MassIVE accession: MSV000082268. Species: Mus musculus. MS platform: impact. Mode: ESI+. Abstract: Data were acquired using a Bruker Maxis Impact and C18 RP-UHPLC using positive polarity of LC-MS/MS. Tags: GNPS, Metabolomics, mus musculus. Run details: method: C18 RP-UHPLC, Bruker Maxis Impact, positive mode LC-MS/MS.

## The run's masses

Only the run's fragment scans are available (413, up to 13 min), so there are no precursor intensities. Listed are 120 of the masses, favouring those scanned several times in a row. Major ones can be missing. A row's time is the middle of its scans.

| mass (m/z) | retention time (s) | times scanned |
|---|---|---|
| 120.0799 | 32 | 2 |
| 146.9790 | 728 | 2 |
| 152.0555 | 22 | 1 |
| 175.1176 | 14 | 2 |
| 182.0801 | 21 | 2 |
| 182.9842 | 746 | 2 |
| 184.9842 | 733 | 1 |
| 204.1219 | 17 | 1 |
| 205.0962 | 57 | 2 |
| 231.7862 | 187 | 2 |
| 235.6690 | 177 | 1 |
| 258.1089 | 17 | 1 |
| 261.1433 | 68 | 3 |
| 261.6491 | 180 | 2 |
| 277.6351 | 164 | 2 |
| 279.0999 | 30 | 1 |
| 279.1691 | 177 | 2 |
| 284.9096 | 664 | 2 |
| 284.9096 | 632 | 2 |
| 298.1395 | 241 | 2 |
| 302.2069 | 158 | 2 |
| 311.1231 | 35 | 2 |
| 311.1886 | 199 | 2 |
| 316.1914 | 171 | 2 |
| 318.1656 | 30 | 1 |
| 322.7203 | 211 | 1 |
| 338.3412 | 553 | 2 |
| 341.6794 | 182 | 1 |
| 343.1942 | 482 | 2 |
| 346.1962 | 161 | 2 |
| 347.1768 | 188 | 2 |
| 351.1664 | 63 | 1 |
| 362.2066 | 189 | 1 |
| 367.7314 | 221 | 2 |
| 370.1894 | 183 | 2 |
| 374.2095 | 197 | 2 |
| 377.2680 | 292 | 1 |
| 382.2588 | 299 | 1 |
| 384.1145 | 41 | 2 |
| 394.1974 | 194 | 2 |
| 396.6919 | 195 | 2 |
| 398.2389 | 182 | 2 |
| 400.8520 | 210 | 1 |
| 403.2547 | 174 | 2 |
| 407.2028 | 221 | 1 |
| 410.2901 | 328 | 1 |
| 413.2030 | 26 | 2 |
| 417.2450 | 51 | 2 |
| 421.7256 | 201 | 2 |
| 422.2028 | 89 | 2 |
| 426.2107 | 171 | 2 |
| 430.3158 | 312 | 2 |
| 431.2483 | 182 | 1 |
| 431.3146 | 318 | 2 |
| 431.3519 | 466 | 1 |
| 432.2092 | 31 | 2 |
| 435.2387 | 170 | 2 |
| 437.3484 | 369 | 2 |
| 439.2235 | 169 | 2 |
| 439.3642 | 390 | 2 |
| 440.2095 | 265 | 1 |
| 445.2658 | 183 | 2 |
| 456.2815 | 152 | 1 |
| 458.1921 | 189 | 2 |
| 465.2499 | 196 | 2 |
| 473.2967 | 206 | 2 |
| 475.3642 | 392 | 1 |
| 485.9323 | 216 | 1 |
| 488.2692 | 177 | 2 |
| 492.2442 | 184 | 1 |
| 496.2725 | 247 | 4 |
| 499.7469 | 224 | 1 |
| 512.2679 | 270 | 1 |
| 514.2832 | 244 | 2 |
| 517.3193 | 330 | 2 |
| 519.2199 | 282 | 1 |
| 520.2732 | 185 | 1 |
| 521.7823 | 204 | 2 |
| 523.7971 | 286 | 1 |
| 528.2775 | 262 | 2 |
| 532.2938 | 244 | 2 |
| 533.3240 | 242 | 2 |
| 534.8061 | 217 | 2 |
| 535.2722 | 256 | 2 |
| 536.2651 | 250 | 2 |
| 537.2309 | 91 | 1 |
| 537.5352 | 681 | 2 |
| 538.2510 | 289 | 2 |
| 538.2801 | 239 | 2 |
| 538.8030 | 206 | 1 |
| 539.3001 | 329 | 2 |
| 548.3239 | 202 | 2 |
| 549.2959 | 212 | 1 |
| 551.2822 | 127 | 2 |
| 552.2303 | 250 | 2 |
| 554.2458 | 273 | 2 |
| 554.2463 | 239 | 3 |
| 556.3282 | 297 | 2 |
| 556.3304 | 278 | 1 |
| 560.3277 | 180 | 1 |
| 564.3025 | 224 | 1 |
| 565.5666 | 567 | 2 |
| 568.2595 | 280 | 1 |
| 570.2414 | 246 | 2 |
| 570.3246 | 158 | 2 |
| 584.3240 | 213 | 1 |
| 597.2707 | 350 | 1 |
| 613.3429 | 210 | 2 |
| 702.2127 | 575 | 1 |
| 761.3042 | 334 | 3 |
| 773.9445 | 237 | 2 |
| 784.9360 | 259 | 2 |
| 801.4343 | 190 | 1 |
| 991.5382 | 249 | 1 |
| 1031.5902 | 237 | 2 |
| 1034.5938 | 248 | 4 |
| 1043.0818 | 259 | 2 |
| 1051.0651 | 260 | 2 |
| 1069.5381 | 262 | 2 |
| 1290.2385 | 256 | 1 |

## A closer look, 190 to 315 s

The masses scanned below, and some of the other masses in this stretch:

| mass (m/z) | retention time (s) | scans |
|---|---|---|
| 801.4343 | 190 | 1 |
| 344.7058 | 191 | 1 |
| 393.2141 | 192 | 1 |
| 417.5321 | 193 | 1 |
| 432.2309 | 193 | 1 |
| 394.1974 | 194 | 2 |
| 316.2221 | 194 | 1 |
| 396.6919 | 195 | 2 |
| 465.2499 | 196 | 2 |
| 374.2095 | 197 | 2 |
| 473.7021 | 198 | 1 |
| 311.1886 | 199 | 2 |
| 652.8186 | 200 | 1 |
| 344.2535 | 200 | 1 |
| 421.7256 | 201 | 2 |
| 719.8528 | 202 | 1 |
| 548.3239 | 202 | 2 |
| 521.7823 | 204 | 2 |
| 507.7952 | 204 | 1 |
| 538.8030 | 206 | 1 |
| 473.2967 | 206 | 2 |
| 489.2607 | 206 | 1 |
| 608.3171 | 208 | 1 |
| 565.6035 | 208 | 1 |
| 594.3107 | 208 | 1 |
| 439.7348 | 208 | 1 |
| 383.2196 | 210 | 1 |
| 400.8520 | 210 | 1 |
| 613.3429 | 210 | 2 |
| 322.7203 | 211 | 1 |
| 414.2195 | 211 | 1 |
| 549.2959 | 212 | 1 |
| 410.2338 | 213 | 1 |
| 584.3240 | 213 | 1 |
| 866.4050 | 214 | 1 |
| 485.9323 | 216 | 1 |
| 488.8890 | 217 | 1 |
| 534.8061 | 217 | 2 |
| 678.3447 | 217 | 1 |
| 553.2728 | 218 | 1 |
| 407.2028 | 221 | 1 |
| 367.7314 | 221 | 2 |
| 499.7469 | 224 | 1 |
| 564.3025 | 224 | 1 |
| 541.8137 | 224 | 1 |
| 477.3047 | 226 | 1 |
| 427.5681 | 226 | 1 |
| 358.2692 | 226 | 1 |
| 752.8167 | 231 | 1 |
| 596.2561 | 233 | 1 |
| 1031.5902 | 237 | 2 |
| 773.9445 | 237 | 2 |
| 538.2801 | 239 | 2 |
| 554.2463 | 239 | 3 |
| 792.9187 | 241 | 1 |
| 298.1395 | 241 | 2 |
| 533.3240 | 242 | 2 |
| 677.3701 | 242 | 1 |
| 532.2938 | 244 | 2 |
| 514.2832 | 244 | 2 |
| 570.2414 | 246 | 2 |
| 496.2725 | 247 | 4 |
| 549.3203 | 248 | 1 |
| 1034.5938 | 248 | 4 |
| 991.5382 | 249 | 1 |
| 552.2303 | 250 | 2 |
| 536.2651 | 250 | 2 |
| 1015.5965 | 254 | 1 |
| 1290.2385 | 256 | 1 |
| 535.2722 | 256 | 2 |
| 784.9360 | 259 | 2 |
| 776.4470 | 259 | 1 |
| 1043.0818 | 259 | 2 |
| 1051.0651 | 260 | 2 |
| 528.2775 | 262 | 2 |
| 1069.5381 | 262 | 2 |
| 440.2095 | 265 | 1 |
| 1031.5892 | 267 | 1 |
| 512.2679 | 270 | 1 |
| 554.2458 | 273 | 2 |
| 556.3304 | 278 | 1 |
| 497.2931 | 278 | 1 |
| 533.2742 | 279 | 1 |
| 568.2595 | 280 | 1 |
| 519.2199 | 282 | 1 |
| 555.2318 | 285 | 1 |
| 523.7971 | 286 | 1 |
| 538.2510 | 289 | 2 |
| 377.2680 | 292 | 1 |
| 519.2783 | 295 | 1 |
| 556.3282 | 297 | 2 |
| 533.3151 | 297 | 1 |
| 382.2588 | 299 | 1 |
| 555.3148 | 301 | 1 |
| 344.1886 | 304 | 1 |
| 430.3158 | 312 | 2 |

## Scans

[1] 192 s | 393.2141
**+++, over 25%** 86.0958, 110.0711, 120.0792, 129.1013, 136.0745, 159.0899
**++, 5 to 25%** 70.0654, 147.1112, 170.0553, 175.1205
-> [M+H]+ of C19H28N4O5; a weak lead is Leu-Asn-Phe, CC(C)CC(N)C(=O)NC(CC(N)=O)C(=O)NC(Cc1ccccc1)C(=O)O or something close to it. Class: Polypeptides. A better scan would help confirm this.
Peak formulas, by exact mass: 170.0553: C6H8N3O3+; 159.0899: C10H11N2+; 147.1112: C6H15N2O2+; 136.0745: C8H10NO+; 129.1013: C6H13N2O+; 110.0711: C5H8N3+; 86.0958: C5H12N+; 70.0654: C4H8N+

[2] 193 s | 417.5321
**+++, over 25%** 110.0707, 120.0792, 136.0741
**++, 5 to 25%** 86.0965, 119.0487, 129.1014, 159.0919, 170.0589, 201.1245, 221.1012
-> Fragments with one fitting formula: 129.1014 C6H13N2O+, 86.0965 C5H12N+.

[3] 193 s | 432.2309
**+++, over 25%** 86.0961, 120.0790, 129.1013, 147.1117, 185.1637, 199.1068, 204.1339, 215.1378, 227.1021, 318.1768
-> Fragments with one fitting formula: 147.1117 C6H15N2O2+, 129.1013 C6H13N2O+, 86.0961 C5H12N+. Possible markers: 86.0961 (leucine or isoleucine immonium).

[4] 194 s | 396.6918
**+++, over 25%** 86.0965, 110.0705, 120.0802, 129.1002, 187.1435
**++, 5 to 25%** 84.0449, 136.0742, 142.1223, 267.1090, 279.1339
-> Fragments with one fitting formula: 142.1223 C8H16NO+, 110.0705 C5H8N3+, 86.0965 C5H12N+. Possible markers: 110.0705 (histidine immonium), 86.0965 (leucine or isoleucine immonium).

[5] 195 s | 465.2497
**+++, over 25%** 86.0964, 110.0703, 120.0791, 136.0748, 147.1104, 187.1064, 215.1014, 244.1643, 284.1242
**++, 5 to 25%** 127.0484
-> Fragments with one fitting formula: 136.0748 C8H10NO+, 110.0703 C5H8N3+, 86.0964 C5H12N+. Possible markers: 136.0748 (tyrosine immonium), 110.0703 (histidine immonium), 86.0964 (leucine or isoleucine immonium).

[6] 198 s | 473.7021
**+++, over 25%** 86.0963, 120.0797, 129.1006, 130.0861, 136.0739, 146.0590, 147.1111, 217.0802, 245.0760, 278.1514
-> Fragments with one fitting formula: 147.1111 C6H15N2O2+, 130.0861 C6H12NO2+, 86.0963 C5H12N+. Possible markers: 86.0963 (leucine or isoleucine immonium).

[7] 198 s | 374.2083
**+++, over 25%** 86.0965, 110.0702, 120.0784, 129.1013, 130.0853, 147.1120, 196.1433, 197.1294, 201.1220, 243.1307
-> Fragments with one fitting formula: 147.1120 C6H15N2O2+, 129.1013 C6H13N2O+, 110.0702 C5H8N3+, 86.0965 C5H12N+. Possible markers: 110.0702 (histidine immonium), 86.0965 (leucine or isoleucine immonium).

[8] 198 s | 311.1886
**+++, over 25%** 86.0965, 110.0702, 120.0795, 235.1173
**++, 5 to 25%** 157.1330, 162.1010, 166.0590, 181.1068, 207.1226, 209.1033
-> Fragments with one fitting formula: 162.1010 C9H12N3+, 157.1330 C8H17N2O+, 110.0702 C5H8N3+, 86.0965 C5H12N+. Possible markers: 110.0702 (histidine immonium), 86.0965 (leucine or isoleucine immonium).

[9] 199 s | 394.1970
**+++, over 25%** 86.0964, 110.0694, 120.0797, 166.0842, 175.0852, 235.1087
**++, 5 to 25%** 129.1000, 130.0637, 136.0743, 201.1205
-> C19H28N3O6+; most likely C19H27N3O6 as [M+H]+. No structure assigned.
Peak formulas, by exact mass: 175.0852: C10H11N2O+; 166.0842: C9H12NO2+; 136.0743: C8H10NO+; 130.0637: C9H8N+; 86.0964: C5H12N+

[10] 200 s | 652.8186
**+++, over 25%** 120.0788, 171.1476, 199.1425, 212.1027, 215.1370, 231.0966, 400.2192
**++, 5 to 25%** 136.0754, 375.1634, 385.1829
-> Fragments with one fitting formula: 136.0754 C8H10NO+. Possible markers: 136.0754 (tyrosine immonium).

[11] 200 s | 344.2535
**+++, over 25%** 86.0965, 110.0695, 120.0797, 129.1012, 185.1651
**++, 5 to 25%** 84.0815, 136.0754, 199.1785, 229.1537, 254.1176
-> C17H34N3O4+; most likely C17H33N3O4 as [M+H]+. No structure assigned. A better scan would help confirm this.
Candidates for C17H33N3O4 [M+H]+, with the chance of each: Leu-Val-Ile, CCC(C)C(NC(=O)C(NC(=O)C(N)CC(C)C)C(C)C)C(=O)O (10%); Ile-Val-Leu, CCC(C)C(N)C(=O)NC(C(=O)NC(CC(C)C)C(=O)O)C(C)C (5%); Ile-Ile-Val, CCC(C)C(N)C(=O)NC(C(=O)NC(C(=O)O)C(C)C)C(C)CC (4%); CCCC(N)C(=O)NC(C(=O)NC(C(=O)O)C(C)CC)C(C)CC (in silico) (3%); not listed (78%)
Peak formulas, by exact mass: 229.1537: C11H21N2O3+; 199.1785: C11H23N2O+; 136.0754: C8H10NO+; 129.1012: C6H13N2O+; 86.0965: C5H12N+

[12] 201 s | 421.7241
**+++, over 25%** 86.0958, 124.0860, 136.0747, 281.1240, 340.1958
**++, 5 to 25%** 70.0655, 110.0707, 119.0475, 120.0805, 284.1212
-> Fragments with one fitting formula: 136.0747 C8H10NO+, 124.0860 C6H10N3+, 86.0958 C5H12N+. Possible markers: 136.0747 (tyrosine immonium), 86.0958 (leucine or isoleucine immonium).

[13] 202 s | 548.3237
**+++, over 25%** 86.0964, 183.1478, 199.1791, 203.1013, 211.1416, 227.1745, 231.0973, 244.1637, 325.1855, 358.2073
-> Ion formula probably C27H50NO8S+. This spectrum alone may not be enough to confirm it. Some main peaks are unassigned, so the spectrum may be mixed.

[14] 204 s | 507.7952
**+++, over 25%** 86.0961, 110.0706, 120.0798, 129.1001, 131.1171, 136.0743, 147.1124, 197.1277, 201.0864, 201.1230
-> Fragments with one fitting formula: 131.1171 C6H15N2O+, 86.0961 C5H12N+. Possible markers: 86.0961 (leucine or isoleucine immonium).

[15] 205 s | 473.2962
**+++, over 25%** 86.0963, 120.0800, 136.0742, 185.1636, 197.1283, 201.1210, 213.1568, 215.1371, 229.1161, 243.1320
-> C22H41N4O7+; most likely C22H40N4O7 as [M+H]+. No structure assigned.
Peak formulas, by exact mass: 243.1320: C11H19N2O4+; 229.1161: C10H17N2O4+; 215.1371: C10H19N2O3+; 185.1636: C10H21N2O+; 136.0742: C8H10NO+; 86.0963: C5H12N+

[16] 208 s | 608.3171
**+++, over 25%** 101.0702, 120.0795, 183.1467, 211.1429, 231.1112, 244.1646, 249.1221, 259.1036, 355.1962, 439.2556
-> Fragments with one fitting formula: 101.0702 C4H9N2O+.

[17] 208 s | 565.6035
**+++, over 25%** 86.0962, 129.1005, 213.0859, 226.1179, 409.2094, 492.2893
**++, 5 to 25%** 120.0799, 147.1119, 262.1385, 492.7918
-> Fragments with one fitting formula: 147.1119 C6H15N2O2+, 86.0962 C5H12N+. Possible markers: 86.0962 (leucine or isoleucine immonium).

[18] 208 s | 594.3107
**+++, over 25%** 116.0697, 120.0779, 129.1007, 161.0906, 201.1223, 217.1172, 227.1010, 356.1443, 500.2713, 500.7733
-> Ion formula probably C27H48NO13+. This spectrum alone may not be enough to confirm it.

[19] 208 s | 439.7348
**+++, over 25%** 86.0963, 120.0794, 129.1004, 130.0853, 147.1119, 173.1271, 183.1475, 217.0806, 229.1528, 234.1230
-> Fragments with one fitting formula: 147.1119 C6H15N2O2+, 130.0853 C6H12NO2+, 86.0963 C5H12N+. Possible markers: 86.0963 (leucine or isoleucine immonium).

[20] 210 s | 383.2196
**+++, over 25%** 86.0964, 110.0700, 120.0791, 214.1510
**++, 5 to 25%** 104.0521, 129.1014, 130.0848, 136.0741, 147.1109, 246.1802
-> Fragments with one fitting formula: 129.1014 C6H13N2O+, 110.0700 C5H8N3+, 86.0964 C5H12N+. Possible markers: 110.0700 (histidine immonium), 86.0964 (leucine or isoleucine immonium).

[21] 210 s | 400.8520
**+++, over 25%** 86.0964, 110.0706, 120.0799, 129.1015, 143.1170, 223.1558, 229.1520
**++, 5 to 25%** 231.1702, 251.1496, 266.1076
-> Fragments with one fitting formula: 143.1170 C7H15N2O+, 129.1015 C6H13N2O+, 110.0706 C5H8N3+, 86.0964 C5H12N+. Possible markers: 110.0706 (histidine immonium), 86.0964 (leucine or isoleucine immonium).

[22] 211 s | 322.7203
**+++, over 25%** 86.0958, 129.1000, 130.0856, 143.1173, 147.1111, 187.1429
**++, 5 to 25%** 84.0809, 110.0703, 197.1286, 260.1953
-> Fragments with one fitting formula: 110.0703 C5H8N3+, 86.0958 C5H12N+, 84.0809 C5H10N+. Possible markers: 110.0703 (histidine immonium), 86.0958 (leucine or isoleucine immonium), 84.0809 (lysine or pipecolate immonium).

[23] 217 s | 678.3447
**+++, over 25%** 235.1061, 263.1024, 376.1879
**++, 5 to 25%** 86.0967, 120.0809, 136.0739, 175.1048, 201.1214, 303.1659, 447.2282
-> Ion formula probably C31H48N7O10+. This spectrum alone may not be enough to confirm it.
Candidates for C31H47N7O10 [M+H]+, with the chance of each: CC(NC(=O)C1CCCN1C(=O)C(CO)NC(=O)C(NC(=O)CN)C(C)C)C(=O)NC(C(=O)NC(Cc1ccccc1)C(=O)O)C(C)O (in silico) (10%); not listed (90%)
Peak formulas, by exact mass: 447.2282: C18H33N5O8+•; 376.1879: C24H26NO3+; 263.1024: C14H11N6+; 235.1061: C12H15N2O3+; 201.1214: C9H17N2O3+; 136.0739: C8H10NO+; 86.0967: C5H12N+

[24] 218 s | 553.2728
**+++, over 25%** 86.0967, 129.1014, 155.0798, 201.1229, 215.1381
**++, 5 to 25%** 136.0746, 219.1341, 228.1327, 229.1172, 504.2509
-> Fragments with one fitting formula: 129.1014 C6H13N2O+, 86.0967 C5H12N+. Possible markers: 86.0967 (leucine or isoleucine immonium).

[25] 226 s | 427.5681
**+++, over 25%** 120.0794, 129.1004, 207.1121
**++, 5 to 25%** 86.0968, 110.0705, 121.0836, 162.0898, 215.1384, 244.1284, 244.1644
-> Fragments with one fitting formula: 110.0705 C5H8N3+.

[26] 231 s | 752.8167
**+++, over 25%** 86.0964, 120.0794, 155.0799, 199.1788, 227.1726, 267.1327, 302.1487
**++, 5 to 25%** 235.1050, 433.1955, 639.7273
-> Fragments with one fitting formula: 86.0964 C5H12N+. Possible markers: 86.0964 (leucine or isoleucine immonium).

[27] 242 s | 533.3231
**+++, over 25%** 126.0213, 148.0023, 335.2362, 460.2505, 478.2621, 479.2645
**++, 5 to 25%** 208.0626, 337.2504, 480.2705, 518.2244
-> Ion formula C26H49N2O7S+; adduct and structure open. A better scan would help confirm this.

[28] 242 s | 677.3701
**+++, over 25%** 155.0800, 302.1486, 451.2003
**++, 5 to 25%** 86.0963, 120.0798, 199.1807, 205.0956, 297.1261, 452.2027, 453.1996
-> C33H53N6O7S+; most likely C33H52N6O7S as [M+H]+. No structure assigned. Class: Polypeptides.
Peak formulas, by exact mass: 453.1996: C25H29N2O6+; 205.0956: C11H13N2O2+; 155.0800: C7H11N2O2+; 86.0963: C5H12N+

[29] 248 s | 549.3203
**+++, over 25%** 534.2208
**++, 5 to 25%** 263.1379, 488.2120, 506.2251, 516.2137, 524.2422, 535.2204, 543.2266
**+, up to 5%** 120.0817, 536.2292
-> Ion formula C26H49N2O8S+; adduct and structure open. A better scan would help confirm this. Some main peaks are unassigned, so the spectrum may be mixed.

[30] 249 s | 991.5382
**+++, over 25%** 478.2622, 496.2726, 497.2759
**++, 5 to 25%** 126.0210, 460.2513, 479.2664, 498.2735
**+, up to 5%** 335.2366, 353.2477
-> C52H83N2O12S2+; most likely C26H41NO6S as [2M+H]+. No structure assigned. Class: Steroids and steroid derivatives. This ion alone may not settle the call.
Peak formulas, by exact mass: 353.2477: C21H37O2S+; 335.2366: C21H35OS+; 126.0210: C2H8NO3S+

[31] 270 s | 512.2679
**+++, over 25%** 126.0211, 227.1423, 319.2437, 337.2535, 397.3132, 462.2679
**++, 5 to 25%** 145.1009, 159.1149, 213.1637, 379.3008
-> Ion formula probably C26H42NO7S+.
Peak formulas, by exact mass: 337.2535: C21H37OS+; 319.2437: C21H35S+; 227.1423: C16H19O+; 159.1149: C12H15+; 145.1009: C11H13+; 126.0211: C2H8NO3S+

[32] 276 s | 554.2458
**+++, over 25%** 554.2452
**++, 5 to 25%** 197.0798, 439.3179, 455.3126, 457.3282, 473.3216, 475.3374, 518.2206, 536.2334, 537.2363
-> Losses from the precursor: H2O to 536.2334, 2 H2O to 518.2206.

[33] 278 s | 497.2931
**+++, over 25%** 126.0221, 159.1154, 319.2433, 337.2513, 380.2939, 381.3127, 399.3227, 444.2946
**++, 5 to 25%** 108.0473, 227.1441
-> Ion formula probably C27H45O6S+.

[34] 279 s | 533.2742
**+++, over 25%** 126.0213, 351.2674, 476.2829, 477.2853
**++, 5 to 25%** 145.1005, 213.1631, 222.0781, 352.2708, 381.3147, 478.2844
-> Ion formula probably C27H42NaO9+. A better scan would help confirm this. Some main peaks are unassigned, so the spectrum may be mixed.

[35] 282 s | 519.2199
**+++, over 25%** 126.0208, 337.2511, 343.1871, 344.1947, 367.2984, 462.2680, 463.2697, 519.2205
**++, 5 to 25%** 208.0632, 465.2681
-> Ion formula probably C25H36NaO10+.

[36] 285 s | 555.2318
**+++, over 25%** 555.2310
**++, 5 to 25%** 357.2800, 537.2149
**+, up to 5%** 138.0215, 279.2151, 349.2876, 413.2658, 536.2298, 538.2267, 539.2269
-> Not annotated.

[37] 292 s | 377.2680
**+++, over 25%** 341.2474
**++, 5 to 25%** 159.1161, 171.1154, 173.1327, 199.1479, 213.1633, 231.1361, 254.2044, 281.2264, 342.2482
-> Ion formula C23H37O4+; adduct and structure open. This ion alone may not settle the call.

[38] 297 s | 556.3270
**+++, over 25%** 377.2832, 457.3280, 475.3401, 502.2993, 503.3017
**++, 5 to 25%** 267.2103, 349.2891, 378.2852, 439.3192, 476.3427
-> Ion formula probably C29H50NO7S+. A better scan would help confirm this.
Peak formulas, by exact mass: 475.3401: C29H47O5+ (loss of H3NO2S); 457.3280: C29H45O4+; 439.3192: C26H47O3S+; 349.2891: C23H41S+; 267.2103: C20H27+

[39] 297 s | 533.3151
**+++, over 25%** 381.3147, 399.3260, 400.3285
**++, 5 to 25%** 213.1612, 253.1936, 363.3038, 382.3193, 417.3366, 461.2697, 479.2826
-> C27H49O8S+; most likely C27H48O8S as [M+H]+. No structure assigned. Class: Steroids and steroid derivatives.
Candidates for C27H48O8S [M+H]+, with the chance of each: 5b-Cyprinol sulfate, CC(CCCC(CO)COS(=O)(=O)O)C1CCC2C3C(O)CC4CC(O)CCC4(C)C3CC(O)C12C (25%); CC(CCCC(CO)CO)C1CCC2C3C(O)CC4CC(OS(=O)(=O)O)CCC4(C)C3CC(O)C12C (9%); CC(CO)C(CCC(C)C1CCC2C3C(O)CC4CC(O)CCC4(C)C3CC(O)C12C)OS(=O)(=O)O (in silico) (3%); not listed (63%)
Peak formulas, by exact mass: 461.2697: C27H41O4S+; 417.3366: C24H49O3S+; 399.3260: C24H47O2S+; 381.3147: C24H45OS+; 363.3038: C24H43S+; 253.1936: C19H25+

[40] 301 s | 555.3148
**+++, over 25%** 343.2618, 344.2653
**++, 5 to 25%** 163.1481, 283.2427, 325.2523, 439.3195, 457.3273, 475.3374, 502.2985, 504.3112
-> [M+H]+ of C29H46O10; a weak lead is CC(CC(=O)O)C1CCC2C3C(O)CC4CC(OC5OC(C(=O)O)C(O)C(O)C5O)CCC4(C)C3CCC12C or something close to it. This ion alone may not settle the call.
Peak formulas, by exact mass: 343.2618: C23H35O2+

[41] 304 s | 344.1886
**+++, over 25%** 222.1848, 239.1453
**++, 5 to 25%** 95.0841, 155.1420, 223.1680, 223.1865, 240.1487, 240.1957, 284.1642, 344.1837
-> Ion formula probably C17H30NO4S+.
Peak formulas, by exact mass: 344.1837: precursor; 239.1453: C14H23OS+; 223.1680: C14H23O2+; 222.1848: C14H24NO+; 155.1420: C10H19O+; 95.0841: C7H11+

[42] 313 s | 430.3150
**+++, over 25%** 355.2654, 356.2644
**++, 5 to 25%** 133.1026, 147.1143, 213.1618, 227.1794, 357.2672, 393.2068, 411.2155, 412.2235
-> Ion formula C23H44NO6+; adduct and structure open. A better scan would help confirm this. Some main peaks are unassigned, so the spectrum may be mixed.

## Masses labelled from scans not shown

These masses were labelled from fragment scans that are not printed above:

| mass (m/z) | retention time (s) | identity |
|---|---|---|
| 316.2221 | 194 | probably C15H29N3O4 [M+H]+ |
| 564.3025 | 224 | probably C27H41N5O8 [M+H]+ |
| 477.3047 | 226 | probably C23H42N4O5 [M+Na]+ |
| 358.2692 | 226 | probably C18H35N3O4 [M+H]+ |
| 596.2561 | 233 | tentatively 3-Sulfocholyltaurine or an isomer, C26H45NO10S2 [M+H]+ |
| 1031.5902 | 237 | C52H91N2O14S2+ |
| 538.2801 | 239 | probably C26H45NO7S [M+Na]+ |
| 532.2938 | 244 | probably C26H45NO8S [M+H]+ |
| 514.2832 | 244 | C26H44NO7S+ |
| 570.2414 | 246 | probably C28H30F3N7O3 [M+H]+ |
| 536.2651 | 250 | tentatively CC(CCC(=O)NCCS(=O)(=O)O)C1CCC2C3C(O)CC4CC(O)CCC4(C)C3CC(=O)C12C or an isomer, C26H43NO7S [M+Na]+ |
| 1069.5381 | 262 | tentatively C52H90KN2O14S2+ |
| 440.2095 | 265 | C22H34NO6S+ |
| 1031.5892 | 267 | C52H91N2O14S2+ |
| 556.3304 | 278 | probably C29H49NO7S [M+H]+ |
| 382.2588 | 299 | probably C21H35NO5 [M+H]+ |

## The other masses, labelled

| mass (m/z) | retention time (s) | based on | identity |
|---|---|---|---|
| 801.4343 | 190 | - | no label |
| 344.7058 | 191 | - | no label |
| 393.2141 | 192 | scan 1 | tentatively Leu-Asn-Phe or an isomer, C19H28N4O5 [M+H]+ |
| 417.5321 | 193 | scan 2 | no label |
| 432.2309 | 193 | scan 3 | no label |
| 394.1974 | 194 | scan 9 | probably C19H27N3O6 [M+H]+ |
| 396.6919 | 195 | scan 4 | no label |
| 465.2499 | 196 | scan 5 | no label |
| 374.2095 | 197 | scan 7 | no label |
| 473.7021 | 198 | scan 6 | no label |
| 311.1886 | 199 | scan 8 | no label |
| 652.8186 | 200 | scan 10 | no label |
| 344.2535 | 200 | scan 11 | probably C17H33N3O4 [M+H]+ |
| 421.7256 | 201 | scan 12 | no label |
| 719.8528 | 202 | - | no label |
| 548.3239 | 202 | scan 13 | tentatively C27H50NO8S+ (the spectrum may be mixed) |
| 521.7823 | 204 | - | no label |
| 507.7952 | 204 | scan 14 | no label |
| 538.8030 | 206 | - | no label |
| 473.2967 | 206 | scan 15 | probably C22H40N4O7 [M+H]+ |
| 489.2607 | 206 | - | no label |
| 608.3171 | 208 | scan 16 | no label |
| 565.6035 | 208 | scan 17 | no label |
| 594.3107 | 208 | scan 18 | tentatively C27H48NO13+ |
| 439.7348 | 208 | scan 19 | no label |
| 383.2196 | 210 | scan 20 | no label |
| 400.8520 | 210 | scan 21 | no label |
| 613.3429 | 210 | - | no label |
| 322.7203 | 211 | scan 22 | no label |
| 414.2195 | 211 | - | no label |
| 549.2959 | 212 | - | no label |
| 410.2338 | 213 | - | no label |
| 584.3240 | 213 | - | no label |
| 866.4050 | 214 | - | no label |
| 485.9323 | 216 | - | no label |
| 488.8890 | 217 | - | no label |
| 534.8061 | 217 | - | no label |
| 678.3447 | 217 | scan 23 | tentatively C31H48N7O10+ |
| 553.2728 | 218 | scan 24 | no label |
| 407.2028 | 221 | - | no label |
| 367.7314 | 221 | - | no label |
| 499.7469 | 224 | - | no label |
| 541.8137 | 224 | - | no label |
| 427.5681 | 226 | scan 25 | no label |
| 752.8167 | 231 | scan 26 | no label |
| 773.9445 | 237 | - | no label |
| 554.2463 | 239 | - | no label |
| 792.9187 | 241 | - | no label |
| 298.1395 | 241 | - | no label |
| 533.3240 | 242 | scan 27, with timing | probably [M+NH4]+ of the molecule that gives 538.2801 (C26H45NO7S) |
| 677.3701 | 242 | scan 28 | probably C33H52N6O7S [M+H]+ |
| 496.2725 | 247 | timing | probably [M+H-2H2O]+ of the molecule that gives 532.2938 (C26H45NO8S) |
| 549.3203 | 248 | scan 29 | probably C26H49N2O8S+ (the spectrum may be mixed) |
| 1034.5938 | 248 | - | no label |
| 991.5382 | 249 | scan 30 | probably C26H41NO6S [2M+H]+ |
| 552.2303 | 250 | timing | probably [M+H-H2O]+ of the molecule that gives 570.2414 (C28H30F3N7O3) |
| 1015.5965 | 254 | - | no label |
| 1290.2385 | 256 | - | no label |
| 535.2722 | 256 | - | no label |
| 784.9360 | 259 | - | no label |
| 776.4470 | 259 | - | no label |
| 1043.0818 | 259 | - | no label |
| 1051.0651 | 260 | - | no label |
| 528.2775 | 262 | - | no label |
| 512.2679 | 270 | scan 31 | tentatively C26H42NO7S+ |
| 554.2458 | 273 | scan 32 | no label |
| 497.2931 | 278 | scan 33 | tentatively C27H45O6S+ |
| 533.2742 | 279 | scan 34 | tentatively C27H42NaO9+ (the spectrum may be mixed) |
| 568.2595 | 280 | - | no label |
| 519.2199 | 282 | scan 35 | tentatively C25H36NaO10+ |
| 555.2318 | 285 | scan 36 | no label |
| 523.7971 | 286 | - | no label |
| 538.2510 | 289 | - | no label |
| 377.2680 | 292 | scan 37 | probably C23H37O4+ |
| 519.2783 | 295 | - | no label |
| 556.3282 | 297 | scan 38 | tentatively C29H50NO7S+ |
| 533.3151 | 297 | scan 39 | probably C27H48O8S [M+H]+ |
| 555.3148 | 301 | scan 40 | tentatively CC(CC(=O)O)C1CCC2C3C(O)CC4CC(OC5OC(C(=O)O)C(O)C(O)C5O)CCC4(C)C3CCC12C or an isomer, C29H46O10 [M+H]+ |
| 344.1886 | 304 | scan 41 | tentatively C17H30NO4S+ |
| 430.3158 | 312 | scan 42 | probably C23H44NO6+ (the spectrum may be mixed) |

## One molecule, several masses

- At 239 s, 2 masses probably come from one molecule, C26H45NO7S: 538.2801 [M+Na]+ and 533.3240 [M+NH4]+.
- At 244 s, 2 masses probably come from one molecule, C26H45NO8S: 532.2938 [M+H]+ and 496.2725 [M+H-2H2O]+.
- At 246 s, 2 masses probably come from one molecule, C28H30F3N7O3: 570.2414 [M+H]+ and 552.2303 [M+H-H2O]+.